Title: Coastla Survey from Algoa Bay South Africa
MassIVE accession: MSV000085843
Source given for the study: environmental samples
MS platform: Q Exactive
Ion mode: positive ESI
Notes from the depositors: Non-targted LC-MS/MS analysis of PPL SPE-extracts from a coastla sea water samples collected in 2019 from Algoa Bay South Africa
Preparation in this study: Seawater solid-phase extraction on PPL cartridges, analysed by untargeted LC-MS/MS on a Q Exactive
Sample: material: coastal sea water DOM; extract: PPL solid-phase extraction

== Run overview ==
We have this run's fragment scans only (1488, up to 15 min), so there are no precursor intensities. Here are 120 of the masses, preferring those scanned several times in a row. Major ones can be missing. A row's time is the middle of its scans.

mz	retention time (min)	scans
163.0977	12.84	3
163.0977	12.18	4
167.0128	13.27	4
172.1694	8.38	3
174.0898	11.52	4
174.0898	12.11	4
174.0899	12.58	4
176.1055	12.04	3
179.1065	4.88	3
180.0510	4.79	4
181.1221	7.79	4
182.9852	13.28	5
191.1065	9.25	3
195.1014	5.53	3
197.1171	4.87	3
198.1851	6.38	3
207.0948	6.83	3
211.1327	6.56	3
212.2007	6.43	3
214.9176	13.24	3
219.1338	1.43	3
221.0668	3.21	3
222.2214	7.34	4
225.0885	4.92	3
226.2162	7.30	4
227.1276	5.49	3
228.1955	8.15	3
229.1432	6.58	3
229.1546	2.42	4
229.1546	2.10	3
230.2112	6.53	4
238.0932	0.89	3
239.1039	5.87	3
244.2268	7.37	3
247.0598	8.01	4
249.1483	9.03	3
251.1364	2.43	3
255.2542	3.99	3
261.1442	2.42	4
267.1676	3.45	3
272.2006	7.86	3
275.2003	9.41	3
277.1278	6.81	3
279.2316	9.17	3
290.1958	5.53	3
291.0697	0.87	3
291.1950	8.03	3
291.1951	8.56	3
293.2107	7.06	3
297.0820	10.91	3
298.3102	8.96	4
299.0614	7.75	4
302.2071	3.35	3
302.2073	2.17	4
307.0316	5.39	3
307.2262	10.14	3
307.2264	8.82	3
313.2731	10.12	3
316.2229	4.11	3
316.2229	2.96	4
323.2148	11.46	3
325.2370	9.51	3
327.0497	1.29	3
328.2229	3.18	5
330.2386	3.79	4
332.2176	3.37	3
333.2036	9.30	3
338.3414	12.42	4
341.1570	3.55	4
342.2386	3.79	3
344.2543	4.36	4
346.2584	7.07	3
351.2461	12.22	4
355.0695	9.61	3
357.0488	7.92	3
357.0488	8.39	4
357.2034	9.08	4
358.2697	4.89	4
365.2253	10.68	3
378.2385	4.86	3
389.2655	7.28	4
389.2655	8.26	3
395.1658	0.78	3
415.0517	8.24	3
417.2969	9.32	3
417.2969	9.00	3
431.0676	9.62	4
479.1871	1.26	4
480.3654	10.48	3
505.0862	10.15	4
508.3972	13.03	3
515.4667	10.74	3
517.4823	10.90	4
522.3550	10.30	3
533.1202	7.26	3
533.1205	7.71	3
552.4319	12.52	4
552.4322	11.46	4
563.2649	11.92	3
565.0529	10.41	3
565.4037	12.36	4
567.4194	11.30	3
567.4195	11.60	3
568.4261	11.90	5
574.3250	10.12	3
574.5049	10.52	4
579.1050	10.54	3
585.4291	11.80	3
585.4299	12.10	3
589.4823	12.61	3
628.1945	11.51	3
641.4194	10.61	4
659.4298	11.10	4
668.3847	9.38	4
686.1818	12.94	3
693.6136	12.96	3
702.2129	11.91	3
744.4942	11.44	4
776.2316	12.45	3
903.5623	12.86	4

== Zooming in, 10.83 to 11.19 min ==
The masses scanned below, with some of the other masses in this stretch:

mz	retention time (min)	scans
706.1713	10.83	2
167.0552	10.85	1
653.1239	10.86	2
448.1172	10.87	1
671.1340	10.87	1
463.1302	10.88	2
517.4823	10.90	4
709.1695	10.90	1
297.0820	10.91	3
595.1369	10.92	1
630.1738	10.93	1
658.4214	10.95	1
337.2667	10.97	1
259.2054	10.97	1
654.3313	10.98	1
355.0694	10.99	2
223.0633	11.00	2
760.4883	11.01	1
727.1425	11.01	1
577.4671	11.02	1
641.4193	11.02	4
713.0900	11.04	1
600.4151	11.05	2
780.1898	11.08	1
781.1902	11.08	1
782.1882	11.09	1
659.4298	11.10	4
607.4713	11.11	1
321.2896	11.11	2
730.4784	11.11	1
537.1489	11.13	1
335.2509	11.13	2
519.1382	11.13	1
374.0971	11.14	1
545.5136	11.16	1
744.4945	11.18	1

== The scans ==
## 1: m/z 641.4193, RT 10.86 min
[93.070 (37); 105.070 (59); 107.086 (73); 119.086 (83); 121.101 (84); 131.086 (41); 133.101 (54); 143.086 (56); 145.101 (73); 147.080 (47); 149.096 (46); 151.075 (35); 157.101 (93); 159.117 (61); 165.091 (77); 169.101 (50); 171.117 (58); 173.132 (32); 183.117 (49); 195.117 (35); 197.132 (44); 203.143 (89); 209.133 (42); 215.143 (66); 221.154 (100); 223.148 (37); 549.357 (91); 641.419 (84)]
The ion is C42H57O5+. Confidence 0.95. Class: Prenol lipids.
Ranked candidates for C42H58O6 [M+H-H2O]+:
- Fucoxanthin, CC(=O)OC1CC(C)(C)C(=C=CC(C)=CC=CC(C)=CC=CC=C(C)C=CC=C(C)C(=O)CC23OC2(C)CC(O)CC3(C)C)C(C)(O)C1 0.23
- not listed 0.77
Annotated peaks:
- 641.419: C42H57O5+ precursor
- 549.357: C35H49O5+ loss of C7H8
- 223.148: C17H19+
- 221.154: C14H21O2+
- 215.143: C15H19O+
- 209.133: C16H17+
- 203.143: C14H19O+
- 197.132: C15H17+
- 195.117: C15H15+
- 183.117: C14H15+
- 173.132: C13H17+
- 171.117: C13H15+
- 169.101: C13H13+
- 165.091: C10H13O2+
- 159.117: C12H15+
- 157.101: C12H13+
- 151.075: C9H11O2+
- 149.096: C10H13O+
- 147.080: C10H11O+
- 145.101: C11H13+
- 143.086: C11H11+
- 133.101: C10H13+
- 131.086: C10H11+
- 121.101: C9H13+
- 119.086: C9H11+
- 107.086: C8H11+
- 105.070: C8H9+
- 93.070: C7H9+

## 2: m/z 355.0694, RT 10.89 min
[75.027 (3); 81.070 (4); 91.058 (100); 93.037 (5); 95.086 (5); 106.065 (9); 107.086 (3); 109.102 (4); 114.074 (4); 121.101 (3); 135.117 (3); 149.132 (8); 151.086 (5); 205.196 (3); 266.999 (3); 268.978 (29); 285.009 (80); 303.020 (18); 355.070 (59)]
Fragments with one fitting formula: 149.132 C11H17+, 106.065 C7H8N+.

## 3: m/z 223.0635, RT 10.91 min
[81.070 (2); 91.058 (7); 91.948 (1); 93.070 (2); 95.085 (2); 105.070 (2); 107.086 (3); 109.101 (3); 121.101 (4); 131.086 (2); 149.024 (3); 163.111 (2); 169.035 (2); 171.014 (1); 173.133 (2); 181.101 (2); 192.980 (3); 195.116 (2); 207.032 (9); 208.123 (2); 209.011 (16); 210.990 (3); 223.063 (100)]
Fragments with one fitting formula: 131.086 C10H11+, 107.086 C8H11+, 105.070 C8H9+, 95.085 C7H11+, 93.070 C7H9+, 81.070 C6H9+.

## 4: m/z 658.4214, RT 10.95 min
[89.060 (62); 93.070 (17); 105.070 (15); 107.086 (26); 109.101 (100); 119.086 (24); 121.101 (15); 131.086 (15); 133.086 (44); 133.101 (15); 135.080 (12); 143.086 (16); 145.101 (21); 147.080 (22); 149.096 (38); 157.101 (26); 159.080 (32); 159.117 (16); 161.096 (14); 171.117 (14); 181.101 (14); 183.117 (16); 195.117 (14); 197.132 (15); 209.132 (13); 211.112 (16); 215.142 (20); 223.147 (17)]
Fragments with one fitting formula: 171.117 C13H15+, 161.096 C11H13O+, 159.117 C12H15+, 157.101 C12H13+, 149.096 C10H13O+, 145.101 C11H13+, 143.086 C11H11+, 135.080 C9H11O+, 133.101 C10H13+, 133.086 C6H13O3+, 131.086 C10H11+, 121.101 C9H13+, 119.086 C9H11+, 109.101 C8H13+, 107.086 C8H11+, 105.070 C8H9+, 93.070 C7H9+, 89.060 C4H9O2+.

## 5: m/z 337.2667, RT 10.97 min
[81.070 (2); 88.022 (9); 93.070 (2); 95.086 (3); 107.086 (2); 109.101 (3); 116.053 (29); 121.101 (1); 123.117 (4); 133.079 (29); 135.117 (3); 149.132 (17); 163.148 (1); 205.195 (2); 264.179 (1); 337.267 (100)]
Tentative composition C20H37N2S+. Confidence 0.65.
Annotated peaks:
- 337.267: C20H37N2S+ precursor
- 205.195: C15H25+
- 149.132: C11H17+
- 135.117: C10H15+
- 133.079: C5H13N2S+
- 123.117: C9H15+
- 121.101: C9H13+
- 116.053: C5H10NS+
- 109.101: C8H13+
- 107.086: C8H11+
- 95.086: C7H11+
- 93.070: C7H9+
- 88.022: C3H6NS+
- 81.070: C6H9+

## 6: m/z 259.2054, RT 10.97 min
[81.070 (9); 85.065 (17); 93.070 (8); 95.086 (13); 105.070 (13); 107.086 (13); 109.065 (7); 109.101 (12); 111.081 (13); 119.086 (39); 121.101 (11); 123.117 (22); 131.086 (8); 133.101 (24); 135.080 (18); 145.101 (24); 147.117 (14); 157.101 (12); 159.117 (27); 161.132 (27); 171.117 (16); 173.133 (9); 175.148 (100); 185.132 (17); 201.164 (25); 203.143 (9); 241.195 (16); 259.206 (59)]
The ion is C18H27O+. Confidence 1.00. Class: Prenol lipids.
Annotated peaks:
- 259.206: C18H27O+ precursor
- 241.195: C18H25+ loss of H2O
- 203.143: C14H19O+ loss of C4H8
- 201.164: C15H21+ loss of C3H6O
- 185.132: C14H17+ loss of C4H10O
- 175.148: C13H19+ loss of C5H8O
- 173.133: C13H17+ loss of C5H10O
- 171.117: C13H15+ loss of C5H12O
- 161.132: C12H17+ loss of C6H10O
- 159.117: C12H15+
- 157.101: C12H13+
- 147.117: C11H15+
- 145.101: C11H13+
- 135.080: C9H11O+
- 133.101: C10H13+
- 131.086: C10H11+
- 123.117: C9H15+
- 121.101: C9H13+
- 119.086: C9H11+
- 111.081: C7H11O+
- 109.101: C8H13+
- 109.065: C7H9O+
- 107.086: C8H11+
- 105.070: C8H9+
- 95.086: C7H11+
- 93.070: C7H9+
- 85.065: C5H9O+
- 81.070: C6H9+

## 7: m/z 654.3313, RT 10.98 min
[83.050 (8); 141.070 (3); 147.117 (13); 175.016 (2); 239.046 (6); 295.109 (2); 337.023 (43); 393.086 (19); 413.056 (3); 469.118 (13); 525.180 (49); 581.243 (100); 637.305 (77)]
Tentatively CC(C)(C)c1ccc(OP2(=O)OCC3(CO2)COP(=O)(Oc2ccc(C(C)(C)C)cc2C(C)(C)C)OC3)c(C(C)(C)C)c1 (C33H50O8P2, [M+NH4]+). Confidence 0.66. Class: Organic phosphoric acids and derivatives.
Ranked candidates for C33H50O8P2 [M+NH4]+:
- CC(C)(C)c1ccc(OP2(=O)OCC3(CO2)COP(=O)(Oc2ccc(C(C)(C)C)cc2C(C)(C)C)OC3)c(C(C)(C)C)c1 0.66
- not listed 0.34
Annotated peaks:
- 637.305: C33H51O8P2+ loss of NH3
- 581.243: C29H43O8P2+ loss of C4H11N
- 525.180: C25H35O8P2+
- 469.118: C21H27O8P2+
- 337.023: C11H15O8P2+
- 147.117: C11H15+
- 83.050: C5H7O+

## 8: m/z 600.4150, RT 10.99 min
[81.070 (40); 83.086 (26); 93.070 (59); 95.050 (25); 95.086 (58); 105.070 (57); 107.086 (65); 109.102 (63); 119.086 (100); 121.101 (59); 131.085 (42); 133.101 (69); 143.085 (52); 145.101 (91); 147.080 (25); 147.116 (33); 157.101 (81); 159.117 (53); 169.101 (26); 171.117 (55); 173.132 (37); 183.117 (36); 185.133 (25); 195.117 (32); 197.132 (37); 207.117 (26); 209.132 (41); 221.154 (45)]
Fragments with one fitting formula: 173.132 C13H17+, 159.117 C12H15+, 157.101 C12H13+, 145.101 C11H13+, 143.085 C11H11+, 133.101 C10H13+, 131.085 C10H11+, 121.101 C9H13+, 119.086 C9H11+, 109.102 C8H13+, 107.086 C8H11+, 105.070 C8H9+, 95.086 C7H11+, 95.050 C6H7O+, 93.070 C7H9+, 83.086 C6H11+, 81.070 C6H9+.

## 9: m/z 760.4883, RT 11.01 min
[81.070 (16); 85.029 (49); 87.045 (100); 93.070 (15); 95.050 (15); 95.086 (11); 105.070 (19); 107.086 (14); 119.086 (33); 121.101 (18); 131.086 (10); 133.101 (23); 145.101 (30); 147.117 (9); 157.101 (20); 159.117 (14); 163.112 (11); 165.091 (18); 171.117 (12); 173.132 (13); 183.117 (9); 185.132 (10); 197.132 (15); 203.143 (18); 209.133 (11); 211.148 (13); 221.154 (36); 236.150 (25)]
Fragments with one fitting formula: 173.132 C13H17+, 163.112 C11H15O+, 159.117 C12H15+, 147.117 C11H15+, 145.101 C11H13+, 133.101 C10H13+, 131.086 C10H11+, 121.101 C9H13+, 119.086 C9H11+, 107.086 C8H11+, 105.070 C8H9+, 95.086 C7H11+, 95.050 C6H7O+, 93.070 C7H9+, 87.045 C4H7O2+, 85.029 C4H5O2+, 81.070 C6H9+.

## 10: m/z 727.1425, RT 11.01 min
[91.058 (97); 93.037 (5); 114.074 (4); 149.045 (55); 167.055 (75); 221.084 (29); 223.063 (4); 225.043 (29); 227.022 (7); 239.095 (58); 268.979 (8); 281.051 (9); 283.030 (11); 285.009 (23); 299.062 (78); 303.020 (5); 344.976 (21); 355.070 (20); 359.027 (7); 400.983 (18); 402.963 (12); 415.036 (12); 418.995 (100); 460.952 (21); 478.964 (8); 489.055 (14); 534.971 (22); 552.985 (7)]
Likely siloxane background ion. Confidence 0.95.

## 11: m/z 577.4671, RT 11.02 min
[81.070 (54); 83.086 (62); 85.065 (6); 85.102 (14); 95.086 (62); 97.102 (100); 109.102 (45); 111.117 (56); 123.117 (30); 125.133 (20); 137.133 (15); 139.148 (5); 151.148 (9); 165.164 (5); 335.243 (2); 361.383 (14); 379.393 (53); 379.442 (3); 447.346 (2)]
Likely CC(O)CCCCCCCCCCCCCCCCCCCCCC(O)CCOC1OC(CO)C(O)C(O)C1O or a close isomer (C32H64O8, [M+H]+). Confidence 0.77. Class: Fatty Acyls.
Annotated peaks:
- 379.393: C26H51O+
- 165.164: C12H21+
- 151.148: C11H19+
- 139.148: C10H19+
- 137.133: C10H17+
- 125.133: C9H17+
- 123.117: C9H15+
- 111.117: C8H15+
- 109.102: C8H13+
- 97.102: C7H13+
- 95.086: C7H11+
- 85.102: C6H13+
- 85.065: C5H9O+
- 83.086: C6H11+
- 81.070: C6H9+

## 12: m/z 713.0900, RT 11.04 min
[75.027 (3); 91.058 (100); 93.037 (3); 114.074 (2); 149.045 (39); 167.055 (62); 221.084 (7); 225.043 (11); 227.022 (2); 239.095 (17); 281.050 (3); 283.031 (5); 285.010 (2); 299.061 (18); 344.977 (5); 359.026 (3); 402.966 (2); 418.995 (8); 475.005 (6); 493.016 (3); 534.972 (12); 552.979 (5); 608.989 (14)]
Likely siloxane background ion. Confidence 0.95.

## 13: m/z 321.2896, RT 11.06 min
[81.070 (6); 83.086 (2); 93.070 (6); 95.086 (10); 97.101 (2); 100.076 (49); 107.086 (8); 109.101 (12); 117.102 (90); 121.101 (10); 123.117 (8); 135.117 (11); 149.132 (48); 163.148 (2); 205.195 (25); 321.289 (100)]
Likely formula C20H36N2O ([M+H]+, ion C20H37N2O+). Confidence 0.93. Class: Prenol lipids.
Annotated peaks:
- 321.289: C20H37N2O+ precursor
- 205.195: C15H25+
- 149.132: C11H17+
- 135.117: C10H15+
- 123.117: C9H15+
- 121.101: C9H13+
- 117.102: C5H13N2O+
- 109.101: C8H13+
- 107.086: C8H11+
- 100.076: C5H10NO+
- 95.086: C7H11+
- 93.070: C7H9+
- 81.070: C6H9+

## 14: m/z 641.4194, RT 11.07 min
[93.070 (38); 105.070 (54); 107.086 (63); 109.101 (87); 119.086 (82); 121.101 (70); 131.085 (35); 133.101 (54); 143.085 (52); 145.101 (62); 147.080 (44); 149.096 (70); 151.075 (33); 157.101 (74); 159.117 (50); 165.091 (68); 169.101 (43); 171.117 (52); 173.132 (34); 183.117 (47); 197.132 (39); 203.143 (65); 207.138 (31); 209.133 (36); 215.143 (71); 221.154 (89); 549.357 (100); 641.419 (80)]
Likely formula C42H56O5 ([M+H]+, ion C42H57O5+). Confidence 0.77. Class: Prenol lipids.
Ranked candidates for C42H58O6 [M+H-H2O]+:
- Fucoxanthin, CC(=O)OC1CC(C)(C)C(=C=CC(C)=CC=CC(C)=CC=CC=C(C)C=CC=C(C)C(=O)CC23OC2(C)CC(O)CC3(C)C)C(C)(O)C1 0.18
- not listed 0.82
Annotated peaks:
- 641.419: C42H57O5+ precursor
- 549.357: C35H49O5+ loss of C7H8
- 221.154: C14H21O2+
- 215.143: C15H19O+
- 209.133: C16H17+
- 207.138: C13H19O2+
- 203.143: C14H19O+
- 197.132: C15H17+
- 183.117: C14H15+
- 173.132: C13H17+
- 171.117: C13H15+
- 169.101: C13H13+
- 165.091: C10H13O2+
- 159.117: C12H15+
- 157.101: C12H13+
- 151.075: C9H11O2+
- 149.096: C10H13O+
- 147.080: C10H11O+
- 145.101: C11H13+
- 143.085: C11H11+
- 133.101: C10H13+
- 131.085: C10H11+
- 121.101: C9H13+
- 119.086: C9H11+
- 109.101: C8H13+
- 107.086: C8H11+
- 105.070: C8H9+
- 93.070: C7H9+

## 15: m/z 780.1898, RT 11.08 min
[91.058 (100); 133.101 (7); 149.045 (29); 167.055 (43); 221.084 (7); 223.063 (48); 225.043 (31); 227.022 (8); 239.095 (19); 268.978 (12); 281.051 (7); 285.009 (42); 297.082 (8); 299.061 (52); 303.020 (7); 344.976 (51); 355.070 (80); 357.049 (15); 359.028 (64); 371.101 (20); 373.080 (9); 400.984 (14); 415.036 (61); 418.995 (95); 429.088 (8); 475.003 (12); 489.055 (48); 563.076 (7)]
Likely siloxane background ion. Confidence 0.95.

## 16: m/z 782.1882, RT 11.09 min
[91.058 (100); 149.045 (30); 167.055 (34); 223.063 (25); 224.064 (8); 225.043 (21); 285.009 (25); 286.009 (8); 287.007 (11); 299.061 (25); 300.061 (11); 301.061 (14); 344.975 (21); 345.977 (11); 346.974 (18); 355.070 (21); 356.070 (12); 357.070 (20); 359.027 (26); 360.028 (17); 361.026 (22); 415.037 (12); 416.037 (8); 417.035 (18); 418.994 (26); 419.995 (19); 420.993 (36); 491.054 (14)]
Fragments with one fitting formula: 149.045 C5H9O5+.

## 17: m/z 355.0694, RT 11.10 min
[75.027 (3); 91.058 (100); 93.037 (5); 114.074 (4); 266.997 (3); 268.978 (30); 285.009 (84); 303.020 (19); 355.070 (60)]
Likely siloxane background ion. Confidence 0.95.

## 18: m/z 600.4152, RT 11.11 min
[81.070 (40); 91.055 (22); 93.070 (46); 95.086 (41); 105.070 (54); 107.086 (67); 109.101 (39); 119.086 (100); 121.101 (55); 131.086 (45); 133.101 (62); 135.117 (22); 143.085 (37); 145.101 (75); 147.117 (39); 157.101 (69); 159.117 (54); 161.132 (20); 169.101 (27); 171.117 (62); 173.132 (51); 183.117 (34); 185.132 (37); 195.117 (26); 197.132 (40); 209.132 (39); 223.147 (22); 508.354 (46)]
Fragments with one fitting formula: 173.132 C13H17+, 171.117 C13H15+, 161.132 C12H17+, 159.117 C12H15+, 157.101 C12H13+, 147.117 C11H15+, 145.101 C11H13+, 143.085 C11H11+, 135.117 C10H15+, 133.101 C10H13+, 131.086 C10H11+, 121.101 C9H13+, 119.086 C9H11+, 109.101 C8H13+, 107.086 C8H11+, 105.070 C8H9+, 95.086 C7H11+, 93.070 C7H9+, 91.055 C7H7+, 81.070 C6H9+.

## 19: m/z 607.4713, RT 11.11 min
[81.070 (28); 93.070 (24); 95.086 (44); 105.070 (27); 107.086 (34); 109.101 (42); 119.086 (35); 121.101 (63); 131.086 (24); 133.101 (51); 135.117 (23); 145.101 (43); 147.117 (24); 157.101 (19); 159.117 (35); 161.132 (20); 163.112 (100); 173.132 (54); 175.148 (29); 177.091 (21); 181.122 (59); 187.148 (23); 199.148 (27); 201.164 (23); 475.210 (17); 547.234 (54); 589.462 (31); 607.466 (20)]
Tentative composition C40H63O4+. Confidence 0.89.
Annotated peaks:
- 607.466: C40H63O4+ precursor
- 589.462: C40H61O3+ loss of H2O
- 201.164: C15H21+
- 199.148: C15H19+
- 187.148: C14H19+
- 181.122: C11H17O2+
- 177.091: C11H13O2+
- 175.148: C13H19+
- 173.132: C13H17+
- 163.112: C11H15O+
- 161.132: C12H17+
- 159.117: C12H15+
- 157.101: C12H13+
- 147.117: C11H15+
- 145.101: C11H13+
- 135.117: C10H15+
- 133.101: C10H13+
- 131.086: C10H11+
- 121.101: C9H13+
- 119.086: C9H11+
- 109.101: C8H13+
- 107.086: C8H11+
- 105.070: C8H9+
- 95.086: C7H11+
- 93.070: C7H9+
- 81.070: C6H9+

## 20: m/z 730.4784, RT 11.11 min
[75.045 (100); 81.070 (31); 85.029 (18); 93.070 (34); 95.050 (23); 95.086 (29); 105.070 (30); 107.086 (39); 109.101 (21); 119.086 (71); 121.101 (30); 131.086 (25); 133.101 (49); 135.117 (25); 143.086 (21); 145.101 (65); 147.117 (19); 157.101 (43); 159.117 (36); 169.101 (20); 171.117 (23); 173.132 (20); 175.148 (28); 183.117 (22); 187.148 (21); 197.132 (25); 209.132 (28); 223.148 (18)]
Fragments with one fitting formula: 173.132 C13H17+, 171.117 C13H15+, 169.101 C13H13+, 157.101 C12H13+, 147.117 C11H15+, 145.101 C11H13+, 143.086 C11H11+, 135.117 C10H15+, 133.101 C10H13+, 131.086 C10H11+, 121.101 C9H13+, 119.086 C9H11+, 109.101 C8H13+, 107.086 C8H11+, 105.070 C8H9+, 95.086 C7H11+, 95.050 C6H7O+, 93.070 C7H9+, 85.029 C4H5O2+, 81.070 C6H9+.

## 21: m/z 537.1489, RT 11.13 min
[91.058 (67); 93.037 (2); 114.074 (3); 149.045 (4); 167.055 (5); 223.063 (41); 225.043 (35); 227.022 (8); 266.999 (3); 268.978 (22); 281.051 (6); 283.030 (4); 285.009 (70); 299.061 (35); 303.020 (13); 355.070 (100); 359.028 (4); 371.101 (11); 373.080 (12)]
Likely siloxane background ion. Confidence 0.95.

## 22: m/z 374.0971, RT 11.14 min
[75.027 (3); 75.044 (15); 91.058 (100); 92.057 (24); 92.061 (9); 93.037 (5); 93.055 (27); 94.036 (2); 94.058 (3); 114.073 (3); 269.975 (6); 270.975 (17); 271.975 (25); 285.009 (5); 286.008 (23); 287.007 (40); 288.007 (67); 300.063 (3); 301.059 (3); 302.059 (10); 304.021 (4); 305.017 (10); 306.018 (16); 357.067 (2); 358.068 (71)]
Fragments with one fitting formula: 93.055 C3H9O3+, 75.044 C3H7O2+.

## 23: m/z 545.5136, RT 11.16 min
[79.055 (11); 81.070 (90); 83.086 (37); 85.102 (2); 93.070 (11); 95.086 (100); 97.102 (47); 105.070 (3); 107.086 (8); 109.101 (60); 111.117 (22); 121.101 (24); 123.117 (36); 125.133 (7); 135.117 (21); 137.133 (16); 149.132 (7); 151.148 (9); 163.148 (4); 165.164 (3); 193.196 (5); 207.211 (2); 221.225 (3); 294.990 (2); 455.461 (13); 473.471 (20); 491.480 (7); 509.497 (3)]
Likely formula C33H68O5 ([M+H]+, ion C33H69O5+). Confidence 0.98.
Annotated peaks:
- 473.471: C33H61O+
- 455.461: C33H59+
- 193.196: C14H25+
- 163.148: C12H19+
- 151.148: C11H19+
- 149.132: C11H17+
- 137.133: C10H17+
- 135.117: C10H15+
- 125.133: C9H17+
- 123.117: C9H15+
- 121.101: C9H13+
- 111.117: C8H15+
- 109.101: C8H13+
- 107.086: C8H11+
- 97.102: C7H13+
- 95.086: C7H11+
- 93.070: C7H9+
- 83.086: C6H11+
- 81.070: C6H9+
- 79.055: C6H7+

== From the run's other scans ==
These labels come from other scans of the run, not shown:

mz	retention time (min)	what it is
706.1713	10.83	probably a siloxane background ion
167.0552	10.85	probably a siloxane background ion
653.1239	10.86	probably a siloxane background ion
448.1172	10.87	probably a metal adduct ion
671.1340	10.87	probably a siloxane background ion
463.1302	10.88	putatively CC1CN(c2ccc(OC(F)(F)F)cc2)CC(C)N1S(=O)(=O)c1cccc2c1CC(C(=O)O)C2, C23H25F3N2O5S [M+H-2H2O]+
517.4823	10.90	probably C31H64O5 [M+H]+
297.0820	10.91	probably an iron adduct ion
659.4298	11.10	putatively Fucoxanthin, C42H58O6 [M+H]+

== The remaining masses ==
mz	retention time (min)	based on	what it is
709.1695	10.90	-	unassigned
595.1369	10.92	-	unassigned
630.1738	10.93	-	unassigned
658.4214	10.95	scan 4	unassigned
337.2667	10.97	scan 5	tentatively C20H37N2S+
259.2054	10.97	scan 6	C18H27O+
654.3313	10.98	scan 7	tentatively CC(C)(C)c1ccc(OP2(=O)OCC3(CO2)COP(=O)(Oc2ccc(C(C)(C)C)cc2C(C)(C)C)OC3)c(C(C)(C)C)c1, C33H50O8P2 [M+NH4]+, usually a lab contaminant
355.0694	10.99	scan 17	probably a siloxane background ion
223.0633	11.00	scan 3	unassigned
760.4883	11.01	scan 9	unassigned
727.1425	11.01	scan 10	probably a siloxane background ion
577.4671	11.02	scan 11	likely CC(O)CCCCCCCCCCCCCCCCCCCCCC(O)CCOC1OC(CO)C(O)C(O)C1O or an isomer, C32H64O8 [M+H]+
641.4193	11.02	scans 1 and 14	probably C42H56O5 [M+H]+
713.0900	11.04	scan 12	probably a siloxane background ion
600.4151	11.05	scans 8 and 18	unassigned
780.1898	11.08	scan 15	probably a siloxane background ion
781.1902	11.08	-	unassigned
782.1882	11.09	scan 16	unassigned
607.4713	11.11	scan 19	tentatively C40H63O4+
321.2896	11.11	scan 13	probably C20H36N2O [M+H]+
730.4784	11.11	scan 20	unassigned
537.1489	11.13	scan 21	probably a siloxane background ion
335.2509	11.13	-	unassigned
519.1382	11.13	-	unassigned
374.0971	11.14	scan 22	unassigned
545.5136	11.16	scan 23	probably C33H68O5 [M+H]+
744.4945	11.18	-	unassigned